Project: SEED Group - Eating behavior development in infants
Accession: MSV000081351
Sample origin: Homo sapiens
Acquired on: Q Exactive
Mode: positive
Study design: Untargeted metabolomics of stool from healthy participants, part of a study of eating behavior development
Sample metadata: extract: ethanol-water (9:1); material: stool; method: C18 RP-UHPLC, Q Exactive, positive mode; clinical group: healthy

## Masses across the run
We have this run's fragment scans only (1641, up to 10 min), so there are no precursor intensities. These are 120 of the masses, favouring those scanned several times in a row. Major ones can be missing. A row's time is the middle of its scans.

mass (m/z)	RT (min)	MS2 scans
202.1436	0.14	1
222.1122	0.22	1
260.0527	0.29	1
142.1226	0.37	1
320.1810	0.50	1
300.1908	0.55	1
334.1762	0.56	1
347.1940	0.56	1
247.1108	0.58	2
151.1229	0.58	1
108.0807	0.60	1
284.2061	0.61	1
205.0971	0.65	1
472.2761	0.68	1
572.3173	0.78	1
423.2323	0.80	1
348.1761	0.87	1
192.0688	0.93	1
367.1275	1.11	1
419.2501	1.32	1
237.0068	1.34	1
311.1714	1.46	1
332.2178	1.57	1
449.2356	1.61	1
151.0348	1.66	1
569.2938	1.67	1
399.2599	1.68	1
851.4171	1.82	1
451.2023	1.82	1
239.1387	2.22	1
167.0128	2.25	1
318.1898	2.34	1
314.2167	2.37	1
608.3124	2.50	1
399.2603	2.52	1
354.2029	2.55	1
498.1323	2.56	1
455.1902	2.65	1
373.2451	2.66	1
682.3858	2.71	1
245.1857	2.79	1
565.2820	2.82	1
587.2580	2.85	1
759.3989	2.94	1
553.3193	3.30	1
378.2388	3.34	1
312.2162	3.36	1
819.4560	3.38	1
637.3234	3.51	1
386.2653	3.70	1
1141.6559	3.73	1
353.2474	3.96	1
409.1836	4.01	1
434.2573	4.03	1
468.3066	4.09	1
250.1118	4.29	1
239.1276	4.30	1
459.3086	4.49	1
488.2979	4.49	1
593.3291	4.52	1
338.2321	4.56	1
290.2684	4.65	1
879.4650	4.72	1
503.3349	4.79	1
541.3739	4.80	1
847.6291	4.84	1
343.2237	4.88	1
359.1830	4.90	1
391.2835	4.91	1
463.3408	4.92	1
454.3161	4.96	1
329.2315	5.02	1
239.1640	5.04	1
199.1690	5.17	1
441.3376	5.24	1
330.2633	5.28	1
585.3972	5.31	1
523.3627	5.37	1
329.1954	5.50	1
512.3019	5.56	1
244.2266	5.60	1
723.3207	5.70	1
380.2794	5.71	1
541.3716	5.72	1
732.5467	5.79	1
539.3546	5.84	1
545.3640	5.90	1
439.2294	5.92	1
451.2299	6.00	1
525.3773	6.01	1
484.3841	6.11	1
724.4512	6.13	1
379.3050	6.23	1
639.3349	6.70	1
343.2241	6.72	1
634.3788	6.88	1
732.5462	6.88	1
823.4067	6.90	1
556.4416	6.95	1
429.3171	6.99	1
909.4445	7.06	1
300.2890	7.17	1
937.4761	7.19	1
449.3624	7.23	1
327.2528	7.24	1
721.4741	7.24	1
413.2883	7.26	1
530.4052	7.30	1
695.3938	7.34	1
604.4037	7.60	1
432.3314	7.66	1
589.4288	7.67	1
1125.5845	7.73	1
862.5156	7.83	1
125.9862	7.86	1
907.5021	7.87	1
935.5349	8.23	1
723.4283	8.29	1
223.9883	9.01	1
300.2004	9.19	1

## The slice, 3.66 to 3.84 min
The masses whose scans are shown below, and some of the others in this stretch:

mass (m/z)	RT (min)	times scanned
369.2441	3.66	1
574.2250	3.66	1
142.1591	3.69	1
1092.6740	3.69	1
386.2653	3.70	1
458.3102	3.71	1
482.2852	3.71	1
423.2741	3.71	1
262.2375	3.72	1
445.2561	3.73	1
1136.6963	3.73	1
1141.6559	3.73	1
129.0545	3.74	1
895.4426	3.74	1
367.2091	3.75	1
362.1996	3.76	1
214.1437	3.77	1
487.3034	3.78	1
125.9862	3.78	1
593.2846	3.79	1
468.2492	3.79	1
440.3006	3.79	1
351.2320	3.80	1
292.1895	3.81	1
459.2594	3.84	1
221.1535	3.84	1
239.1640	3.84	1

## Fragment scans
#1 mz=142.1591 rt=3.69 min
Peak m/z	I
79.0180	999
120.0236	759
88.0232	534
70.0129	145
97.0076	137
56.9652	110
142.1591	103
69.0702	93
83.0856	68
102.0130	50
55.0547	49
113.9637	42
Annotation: The ion is C9H20N+. Much of the strong signal is not assigned to this ion.

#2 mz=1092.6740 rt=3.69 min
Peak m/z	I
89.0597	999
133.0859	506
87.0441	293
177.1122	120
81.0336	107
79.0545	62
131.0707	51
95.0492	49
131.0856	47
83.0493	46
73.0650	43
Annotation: Tentatively OCCOCCOCCOCCOCCOCCOCCOCCOCCOCCOCCOCCOCCOCCOCCOCCOCCOCCOCCOCCOCCOCCOCCOCCO (C48H98O25, [M+NH4]+). A better scan would help confirm this. Confidence 0.65.
Ranked candidates for C48H98O25 [M+NH4]+: 65% OCCOCCOCCOCCOCCOCCOCCOCCOCCOCCOCCOCCOCCOCCOCCOCCOCCOCCOCCOCCOCCOCCOCCOCCO; 35% something else
Fragment ions: 73.0650 C4H9O+; 79.0545 C6H7+; 81.0336 C5H5O+; 83.0493 C5H7O+; 87.0441 C4H7O2+; 89.0597 C4H9O2+; 95.0492 C6H7O+; 131.0707 C6H11O3+; 131.0856 C10H11+; 133.0859 C6H13O3+; 177.1122 C8H17O4+

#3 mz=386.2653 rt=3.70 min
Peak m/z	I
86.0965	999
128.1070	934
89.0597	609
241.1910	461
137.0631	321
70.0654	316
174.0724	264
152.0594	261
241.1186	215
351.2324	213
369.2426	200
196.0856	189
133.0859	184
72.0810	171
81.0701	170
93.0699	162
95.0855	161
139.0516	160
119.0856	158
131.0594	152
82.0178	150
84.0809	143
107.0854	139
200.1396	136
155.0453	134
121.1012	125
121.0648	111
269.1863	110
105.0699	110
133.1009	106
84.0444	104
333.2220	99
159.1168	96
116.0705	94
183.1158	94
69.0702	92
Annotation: Best ion formula, uncertain: C19H36N3O5+. A better scan would help confirm this. Confidence 0.69.
Fragment ions: 69.0702 C5H9+; 70.0654 C4H8N+; 72.0810 C4H10N+; 81.0701 C6H9+; 84.0444 C4H6NO+; 84.0809 C5H10N+; 86.0965 C5H12N+; 93.0699 C7H9+; 95.0855 C7H11+; 105.0699 C8H9+; 107.0854 C8H11+; 116.0705 C5H10NO2+; 119.0856 C9H11+; 121.0648 C8H9O+; 121.1012 C9H13+; 128.1070 C7H14NO+; 131.0594 C8H7N2+; 133.1009 C10H13+; 155.0453 C6H7N2O3+; 159.1168 C12H15+; 200.1396 C9H18N3O2+; 241.1186 C11H17N2O4+; 241.1910 C13H25N2O2+; 269.1863 C14H25N2O3+

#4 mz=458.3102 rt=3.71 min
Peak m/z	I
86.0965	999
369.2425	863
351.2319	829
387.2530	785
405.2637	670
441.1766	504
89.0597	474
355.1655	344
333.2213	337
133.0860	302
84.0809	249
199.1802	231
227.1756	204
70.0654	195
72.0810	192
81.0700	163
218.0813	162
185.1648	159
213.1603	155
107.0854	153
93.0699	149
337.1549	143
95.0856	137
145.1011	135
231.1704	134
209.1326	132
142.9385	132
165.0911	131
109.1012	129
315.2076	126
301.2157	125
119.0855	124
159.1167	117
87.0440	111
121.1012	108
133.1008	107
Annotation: Best ion formula, uncertain: C24H44NO7+. Confidence 0.79. Likely class: Steroids and steroid derivatives.
Fragment ions: 81.0700 C6H9+; 87.0440 C4H7O2+; 93.0699 C7H9+; 95.0856 C7H11+; 107.0854 C8H11+; 109.1012 C8H13+; 119.0855 C9H11+; 121.1012 C9H13+; 133.1008 C10H13+; 145.1011 C11H13+; 159.1167 C12H15+; 165.0911 C10H13O2+; 209.1326 C16H17+; 218.0813 C12H12NO3+; 369.2425 C24H33O3+; 387.2530 C24H35O4+; 405.2637 C24H37O5+

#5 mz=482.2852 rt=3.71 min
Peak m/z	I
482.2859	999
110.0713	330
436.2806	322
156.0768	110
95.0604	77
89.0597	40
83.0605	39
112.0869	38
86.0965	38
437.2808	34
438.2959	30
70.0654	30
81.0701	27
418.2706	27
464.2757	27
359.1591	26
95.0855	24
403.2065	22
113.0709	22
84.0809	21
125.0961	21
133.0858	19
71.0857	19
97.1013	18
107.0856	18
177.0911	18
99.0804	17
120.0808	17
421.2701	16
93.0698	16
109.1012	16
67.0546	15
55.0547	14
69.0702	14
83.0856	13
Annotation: Best ion formula, uncertain: C24H40N3O7+. Confidence 0.66. Likely class: Carboxylic acids and derivatives.
Fragment ions: 55.0547 C4H7+; 67.0546 C5H7+; 69.0702 C5H9+; 70.0654 C4H8N+; 71.0857 C5H11+; 81.0701 C6H9+; 83.0605 C4H7N2+; 83.0856 C6H11+; 84.0809 C5H10N+; 86.0965 C5H12N+; 93.0698 C7H9+; 95.0604 C5H7N2+; 95.0855 C7H11+; 97.1013 C7H13+; 99.0804 C6H11O+; 107.0856 C8H11+; 109.1012 C8H13+; 110.0713 C5H8N3+; 112.0869 C5H10N3+; 113.0709 C5H9N2O+; 120.0808 C8H10N+; 125.0961 C8H13O+; 156.0768 C6H10N3O2+; 177.0911 C11H13O2+; 418.2706 C23H36N3O4+; 421.2701 C23H37N2O5+; 436.2806 C23H38N3O5+; 438.2959 C23H40N3O5+; 464.2757 C24H38N3O6+; 482.2859 C24H40N3O7+ precursor

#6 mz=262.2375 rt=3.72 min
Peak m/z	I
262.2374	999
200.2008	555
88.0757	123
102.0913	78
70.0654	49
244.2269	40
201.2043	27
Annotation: Likely 2-[2-(2-hydroxyethoxy)ethyl-octylamino]ethanol, CCCCCCCCN(CCO)CCOCCO (C14H31NO3, [M+H]+). Confidence 0.70. Likely class: Organonitrogen compounds.
Ranked candidates for C14H31NO3 [M+H]+: 70% 2-[2-(2-hydroxyethoxy)ethyl-octylamino]ethanol, CCCCCCCCN(CCO)CCOCCO; 30% something else
Fragment ions: 70.0654 C4H8N+; 88.0757 C4H10NO+; 102.0913 C5H12NO+; 200.2008 C12H26NO+ from *CCN(CCO)CCCCCCCC; 244.2269 C14H30NO2+; 262.2374 C14H32NO3+ precursor

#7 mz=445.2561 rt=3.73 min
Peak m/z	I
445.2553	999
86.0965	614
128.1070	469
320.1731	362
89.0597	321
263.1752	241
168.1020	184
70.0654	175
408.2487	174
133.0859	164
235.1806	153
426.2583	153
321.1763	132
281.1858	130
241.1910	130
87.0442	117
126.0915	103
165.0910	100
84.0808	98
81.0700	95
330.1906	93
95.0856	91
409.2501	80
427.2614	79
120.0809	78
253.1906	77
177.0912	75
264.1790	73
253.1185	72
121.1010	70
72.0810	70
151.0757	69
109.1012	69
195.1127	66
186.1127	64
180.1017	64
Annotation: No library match. Formula: undetermined. Small ions: 133.0859 C6H13O3+, 128.1070 C7H14NO+, 126.0915 C7H12NO+, 121.1010 C9H13+, 120.0809 C8H10N+, 109.1012 C8H13+, 95.0856 C7H11+, 89.0597 C4H9O2+, 87.0442 C4H7O2+, 86.0965 C5H12N+, 84.0808 C5H10N+, 81.0700 C6H9+, 72.0810 C4H10N+, 70.0654 C4H8N+.

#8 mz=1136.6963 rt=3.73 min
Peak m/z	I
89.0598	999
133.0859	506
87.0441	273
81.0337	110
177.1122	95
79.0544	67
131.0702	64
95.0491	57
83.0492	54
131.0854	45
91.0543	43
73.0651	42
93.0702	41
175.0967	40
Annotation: Tentatively OCCOCCOCCOCCOCCOCCOCCOCCOCCOCCOCCOCCOCCOCCOCCOCCOCCOCCOCCOCCOCCOCCOCCOCCOCCO (C50H102O26, [M+NH4]+). Confidence 0.64.
Ranked candidates for C50H102O26 [M+NH4]+: 64% OCCOCCOCCOCCOCCOCCOCCOCCOCCOCCOCCOCCOCCOCCOCCOCCOCCOCCOCCOCCOCCOCCOCCOCCOCCO; 36% something else
Fragment ions: 73.0651 C4H9O+; 79.0544 C6H7+; 81.0337 C5H5O+; 83.0492 C5H7O+; 87.0441 C4H7O2+; 89.0598 C4H9O2+; 91.0543 C7H7+; 93.0702 C7H9+; 95.0491 C6H7O+; 131.0702 C6H11O3+; 131.0854 C10H11+; 133.0859 C6H13O3+; 175.0967 C8H15O4+; 177.1122 C8H17O4+

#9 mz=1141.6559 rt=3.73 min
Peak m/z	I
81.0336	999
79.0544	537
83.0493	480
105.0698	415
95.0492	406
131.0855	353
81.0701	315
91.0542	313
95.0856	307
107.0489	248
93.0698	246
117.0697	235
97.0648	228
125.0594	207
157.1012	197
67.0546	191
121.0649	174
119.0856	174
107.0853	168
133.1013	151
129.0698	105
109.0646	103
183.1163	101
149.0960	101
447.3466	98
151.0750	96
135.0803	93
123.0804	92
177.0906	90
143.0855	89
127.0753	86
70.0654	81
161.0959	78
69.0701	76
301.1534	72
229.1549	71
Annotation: Elutes with scan 8, and the two masses fit one molecule, C50H102O26, as [M+NH4]+ there and [M+Na]+ here. Tentatively OCCOCCOCCOCCOCCOCCOCCOCCOCCOCCOCCOCCOCCOCCOCCOCCOCCOCCOCCOCCOCCOCCOCCOCCOCCO (C50H102O26, [M+Na]+). This ion alone may not settle the call. Confidence 0.61.
Fragment ions: 67.0546 C5H7+; 69.0701 C5H9+; 79.0544 C6H7+; 81.0336 C5H5O+; 81.0701 C6H9+; 83.0493 C5H7O+; 91.0542 C7H7+; 93.0698 C7H9+; 95.0492 C6H7O+; 95.0856 C7H11+; 97.0648 C6H9O+; 105.0698 C8H9+; 107.0489 C7H7O+; 107.0853 C8H11+; 109.0646 C7H9O+; 117.0697 C9H9+; 119.0856 C9H11+; 121.0649 C8H9O+; 123.0804 C8H11O+; 125.0594 C7H9O2+; 127.0753 C7H11O2+; 129.0698 C10H9+; 131.0855 C10H11+; 133.1013 C10H13+; 135.0803 C9H11O+; 143.0855 C11H11+; 149.0960 C10H13O+; 151.0750 C9H11O2+; 157.1012 C12H13+; 161.0959 C11H13O+; 177.0906 C11H13O2+; 183.1163 C14H15+

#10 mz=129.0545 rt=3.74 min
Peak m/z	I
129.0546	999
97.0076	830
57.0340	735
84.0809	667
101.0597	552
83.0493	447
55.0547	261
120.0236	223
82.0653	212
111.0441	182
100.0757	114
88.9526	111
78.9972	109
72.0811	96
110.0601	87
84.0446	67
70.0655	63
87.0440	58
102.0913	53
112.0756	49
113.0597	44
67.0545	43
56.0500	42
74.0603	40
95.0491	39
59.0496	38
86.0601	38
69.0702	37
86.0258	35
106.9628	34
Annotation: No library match. Formula: undetermined. Losses from the precursor: H2O to 111.0441, CO to 101.0597, CH2O2 to 83.0493, C2H2O3 to 55.0547. Small ions: 113.0597 C6H9O2+, 111.0441 C6H7O2+, 101.0597 C5H9O2+, 87.0440 C4H7O2+, 84.0446 C4H6NO+, 83.0493 C5H7O+, 67.0545 C5H7+, 57.0340 C3H5O+, 56.0500 C3H6N+, 55.0547 C4H7+.

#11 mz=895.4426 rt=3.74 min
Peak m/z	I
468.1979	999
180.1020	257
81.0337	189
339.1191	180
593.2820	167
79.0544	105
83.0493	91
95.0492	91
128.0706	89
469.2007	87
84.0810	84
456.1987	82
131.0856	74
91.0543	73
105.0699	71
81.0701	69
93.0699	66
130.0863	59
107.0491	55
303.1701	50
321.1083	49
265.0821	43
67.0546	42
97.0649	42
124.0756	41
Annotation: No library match. Formula: undetermined. Small ions: 131.0856 C10H11+, 130.0863 C6H12NO2+, 128.0706 C6H10NO2+, 107.0491 C7H7O+, 105.0699 C8H9+, 95.0492 C6H7O+, 93.0699 C7H9+, 91.0543 C7H7+, 84.0810 C5H10N+, 83.0493 C5H7O+, 81.0701 C6H9+, 81.0337 C5H5O+, 79.0544 C6H7+.

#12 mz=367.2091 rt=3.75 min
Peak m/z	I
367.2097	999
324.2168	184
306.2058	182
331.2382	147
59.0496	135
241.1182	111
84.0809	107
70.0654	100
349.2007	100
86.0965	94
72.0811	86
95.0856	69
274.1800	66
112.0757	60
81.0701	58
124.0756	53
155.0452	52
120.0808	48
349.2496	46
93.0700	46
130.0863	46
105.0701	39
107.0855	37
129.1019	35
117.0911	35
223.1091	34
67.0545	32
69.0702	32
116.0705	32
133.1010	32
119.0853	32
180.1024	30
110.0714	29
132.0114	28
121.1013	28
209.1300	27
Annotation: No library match. Formula: undetermined. Small ions: 155.0452 C6H7N2O3+, 133.1010 C10H13+, 130.0863 C6H12NO2+, 124.0756 C7H10NO+, 121.1013 C9H13+, 120.0808 C8H10N+, 119.0853 C9H11+, 117.0911 C6H13O2+, 116.0705 C5H10NO2+, 112.0757 C6H10NO+, 110.0714 C5H8N3+, 107.0855 C8H11+, 105.0701 C8H9+, 95.0856 C7H11+, 93.0700 C7H9+, 86.0965 C5H12N+, 84.0809 C5H10N+, 81.0701 C6H9+, 72.0811 C4H10N+, 70.0654 C4H8N+, 69.0702 C5H9+, 67.0545 C5H7+, 59.0496 C3H7O+.

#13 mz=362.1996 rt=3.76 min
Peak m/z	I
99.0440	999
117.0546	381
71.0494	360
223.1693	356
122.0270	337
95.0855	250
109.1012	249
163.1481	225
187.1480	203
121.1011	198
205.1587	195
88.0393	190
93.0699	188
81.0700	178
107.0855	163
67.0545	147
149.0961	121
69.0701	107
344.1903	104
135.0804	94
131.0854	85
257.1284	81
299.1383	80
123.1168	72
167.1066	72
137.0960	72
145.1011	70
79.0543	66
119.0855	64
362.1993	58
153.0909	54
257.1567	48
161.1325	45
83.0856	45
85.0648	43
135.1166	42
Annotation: Likely formula C17H31NO5S ([M+H]+, ion C17H32NO5S+). Confidence 0.78.
Fragment ions: 67.0545 C5H7+; 69.0701 C5H9+; 71.0494 C4H7O+; 79.0543 C6H7+; 81.0700 C6H9+; 83.0856 C6H11+; 85.0648 C5H9O+; 88.0393 C3H6NO2+; 93.0699 C7H9+; 95.0855 C7H11+; 99.0440 C5H7O2+; 107.0855 C8H11+; 109.1012 C8H13+; 117.0546 C5H9O3+; 119.0855 C9H11+; 121.1011 C9H13+; 122.0270 C3H8NO2S+; 123.1168 C9H15+; 131.0854 C10H11+; 135.0804 C9H11O+; 135.1166 C10H15+; 137.0960 C9H13O+; 145.1011 C11H13+; 149.0961 C10H13O+; 153.0909 C9H13O2+; 161.1325 C12H17+; 163.1481 C12H19+; 167.1066 C10H15O2+; 187.1480 C14H19+; 205.1587 C14H21O+; 223.1693 C14H23O2+; 257.1567 C14H25O2S+; 344.1903 C17H30NO4S+; 362.1993 C17H32NO5S+ precursor

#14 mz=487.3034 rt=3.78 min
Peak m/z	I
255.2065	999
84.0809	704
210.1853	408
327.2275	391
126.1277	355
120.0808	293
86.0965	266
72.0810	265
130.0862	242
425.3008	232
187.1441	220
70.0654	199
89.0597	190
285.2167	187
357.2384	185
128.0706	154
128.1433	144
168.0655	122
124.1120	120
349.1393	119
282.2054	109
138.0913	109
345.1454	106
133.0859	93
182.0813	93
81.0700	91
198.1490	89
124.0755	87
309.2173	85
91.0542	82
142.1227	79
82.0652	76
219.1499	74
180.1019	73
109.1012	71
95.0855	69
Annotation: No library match. Formula: undetermined. Small ions: 168.0655 C8H10NO3+, 142.1227 C8H16NO+, 138.0913 C8H12NO+, 133.0859 C6H13O3+, 130.0862 C6H12NO2+, 128.1433 C8H18N+, 128.0706 C6H10NO2+, 126.1277 C8H16N+, 124.1120 C8H14N+, 120.0808 C8H10N+, 109.1012 C8H13+, 95.0855 C7H11+, 91.0542 C7H7+, 89.0597 C4H9O2+, 86.0965 C5H12N+, 84.0809 C5H10N+, 82.0652 C5H8N+, 81.0700 C6H9+, 72.0810 C4H10N+, 70.0654 C4H8N+.

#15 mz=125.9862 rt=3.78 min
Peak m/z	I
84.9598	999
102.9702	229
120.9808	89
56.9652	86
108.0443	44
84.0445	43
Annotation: Reads as calcium adduct ion (CaC3H4NO2+). Confidence 0.65.

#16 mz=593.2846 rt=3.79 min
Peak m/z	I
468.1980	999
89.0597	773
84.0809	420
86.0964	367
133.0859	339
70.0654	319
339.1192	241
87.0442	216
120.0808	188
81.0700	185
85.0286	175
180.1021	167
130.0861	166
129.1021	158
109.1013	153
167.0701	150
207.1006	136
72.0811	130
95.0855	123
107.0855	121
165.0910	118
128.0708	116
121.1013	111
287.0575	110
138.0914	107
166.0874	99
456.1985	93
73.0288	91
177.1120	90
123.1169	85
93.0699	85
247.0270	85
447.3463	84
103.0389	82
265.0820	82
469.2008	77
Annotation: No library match. Formula: undetermined. Small ions: 138.0914 C8H12NO+, 133.0859 C6H13O3+, 129.1021 C6H13N2O+, 128.0708 C6H10NO2+, 123.1169 C9H15+, 121.1013 C9H13+, 120.0808 C8H10N+, 109.1013 C8H13+, 107.0855 C8H11+, 103.0389 C4H7O3+, 95.0855 C7H11+, 93.0699 C7H9+, 89.0597 C4H9O2+, 87.0442 C4H7O2+, 86.0964 C5H12N+, 85.0286 C4H5O2+, 84.0809 C5H10N+, 81.0700 C6H9+, 73.0288 C3H5O2+, 72.0811 C4H10N+, 70.0654 C4H8N+.

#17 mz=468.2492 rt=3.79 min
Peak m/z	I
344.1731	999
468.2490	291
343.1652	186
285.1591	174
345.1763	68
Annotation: Best ion formula, uncertain: C26H34N3O5+. A better scan would help confirm this. Confidence 0.75.
Fragment ions: 285.1591 C17H21N2O2+; 343.1652 C19H23N2O4+; 344.1731 C19H24N2O4+•; 468.2490 C26H34N3O5+ precursor

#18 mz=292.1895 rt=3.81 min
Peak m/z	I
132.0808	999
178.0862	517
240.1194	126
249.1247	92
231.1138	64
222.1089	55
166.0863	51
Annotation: Best ion formula, uncertain: C17H26NO3+. Confidence 0.56.
Fragment ions: 132.0808 C9H10N+; 166.0863 C9H12NO2+; 178.0862 C10H12NO2+

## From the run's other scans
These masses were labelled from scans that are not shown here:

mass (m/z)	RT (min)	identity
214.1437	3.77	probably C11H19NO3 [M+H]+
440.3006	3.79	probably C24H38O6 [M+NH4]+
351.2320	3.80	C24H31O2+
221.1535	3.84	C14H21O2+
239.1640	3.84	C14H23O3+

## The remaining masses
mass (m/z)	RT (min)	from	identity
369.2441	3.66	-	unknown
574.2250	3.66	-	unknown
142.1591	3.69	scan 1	probably C9H20N+ (the spectrum may be mixed)
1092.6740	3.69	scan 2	tentatively OCCOCCOCCOCCOCCOCCOCCOCCOCCOCCOCCOCCOCCOCCOCCOCCOCCOCCOCCOCCOCCOCCOCCOCCO, C48H98O25 [M+NH4]+, usually a lab contaminant
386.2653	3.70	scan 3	tentatively C19H36N3O5+
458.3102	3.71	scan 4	tentatively C24H44NO7+
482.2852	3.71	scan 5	tentatively C24H40N3O7+
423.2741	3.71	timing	probably [M+H]+ of the molecule that gives 440.3006 (C24H38O6)
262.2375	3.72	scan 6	likely 2-[2-(2-hydroxyethoxy)ethyl-octylamino]ethanol, C14H31NO3 [M+H]+, usually a lab contaminant
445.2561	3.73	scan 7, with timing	probably [M+Na]+ of the molecule that gives 440.3006 (C24H38O6)
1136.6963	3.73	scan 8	tentatively OCCOCCOCCOCCOCCOCCOCCOCCOCCOCCOCCOCCOCCOCCOCCOCCOCCOCCOCCOCCOCCOCCOCCOCCOCCO, C50H102O26 [M+NH4]+, usually a lab contaminant
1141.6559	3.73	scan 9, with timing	probably [M+Na]+ of the molecule that gives 1136.6963 (C50H102O26), usually a lab contaminant
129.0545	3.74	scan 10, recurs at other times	unknown (perhaps background, or a peak's tail)
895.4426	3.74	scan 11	unknown
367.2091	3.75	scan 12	unknown
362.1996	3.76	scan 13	probably C17H31NO5S [M+H]+
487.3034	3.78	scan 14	unknown
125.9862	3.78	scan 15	probably a calcium adduct ion
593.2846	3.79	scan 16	unknown
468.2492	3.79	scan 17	tentatively C26H34N3O5+
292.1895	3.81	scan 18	tentatively C17H26NO3+
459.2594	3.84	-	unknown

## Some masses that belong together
- At 3.73 min, 2 masses probably come from one molecule, tentatively OCCOCCOCCOCCOCCOCCOCCOCCOCCOCCOCCOCCOCCOCCOCCOCCOCCOCCOCCOCCOCCOCCOCCOCCOCCO (C50H102O26), usually a lab contaminant: 1136.6963 [M+NH4]+ and 1141.6559 [M+Na]+.
- At 3.79 min, 3 masses probably come from one molecule, C24H38O6: 440.3006 [M+NH4]+, 423.2741 [M+H]+ and 445.2561 [M+Na]+.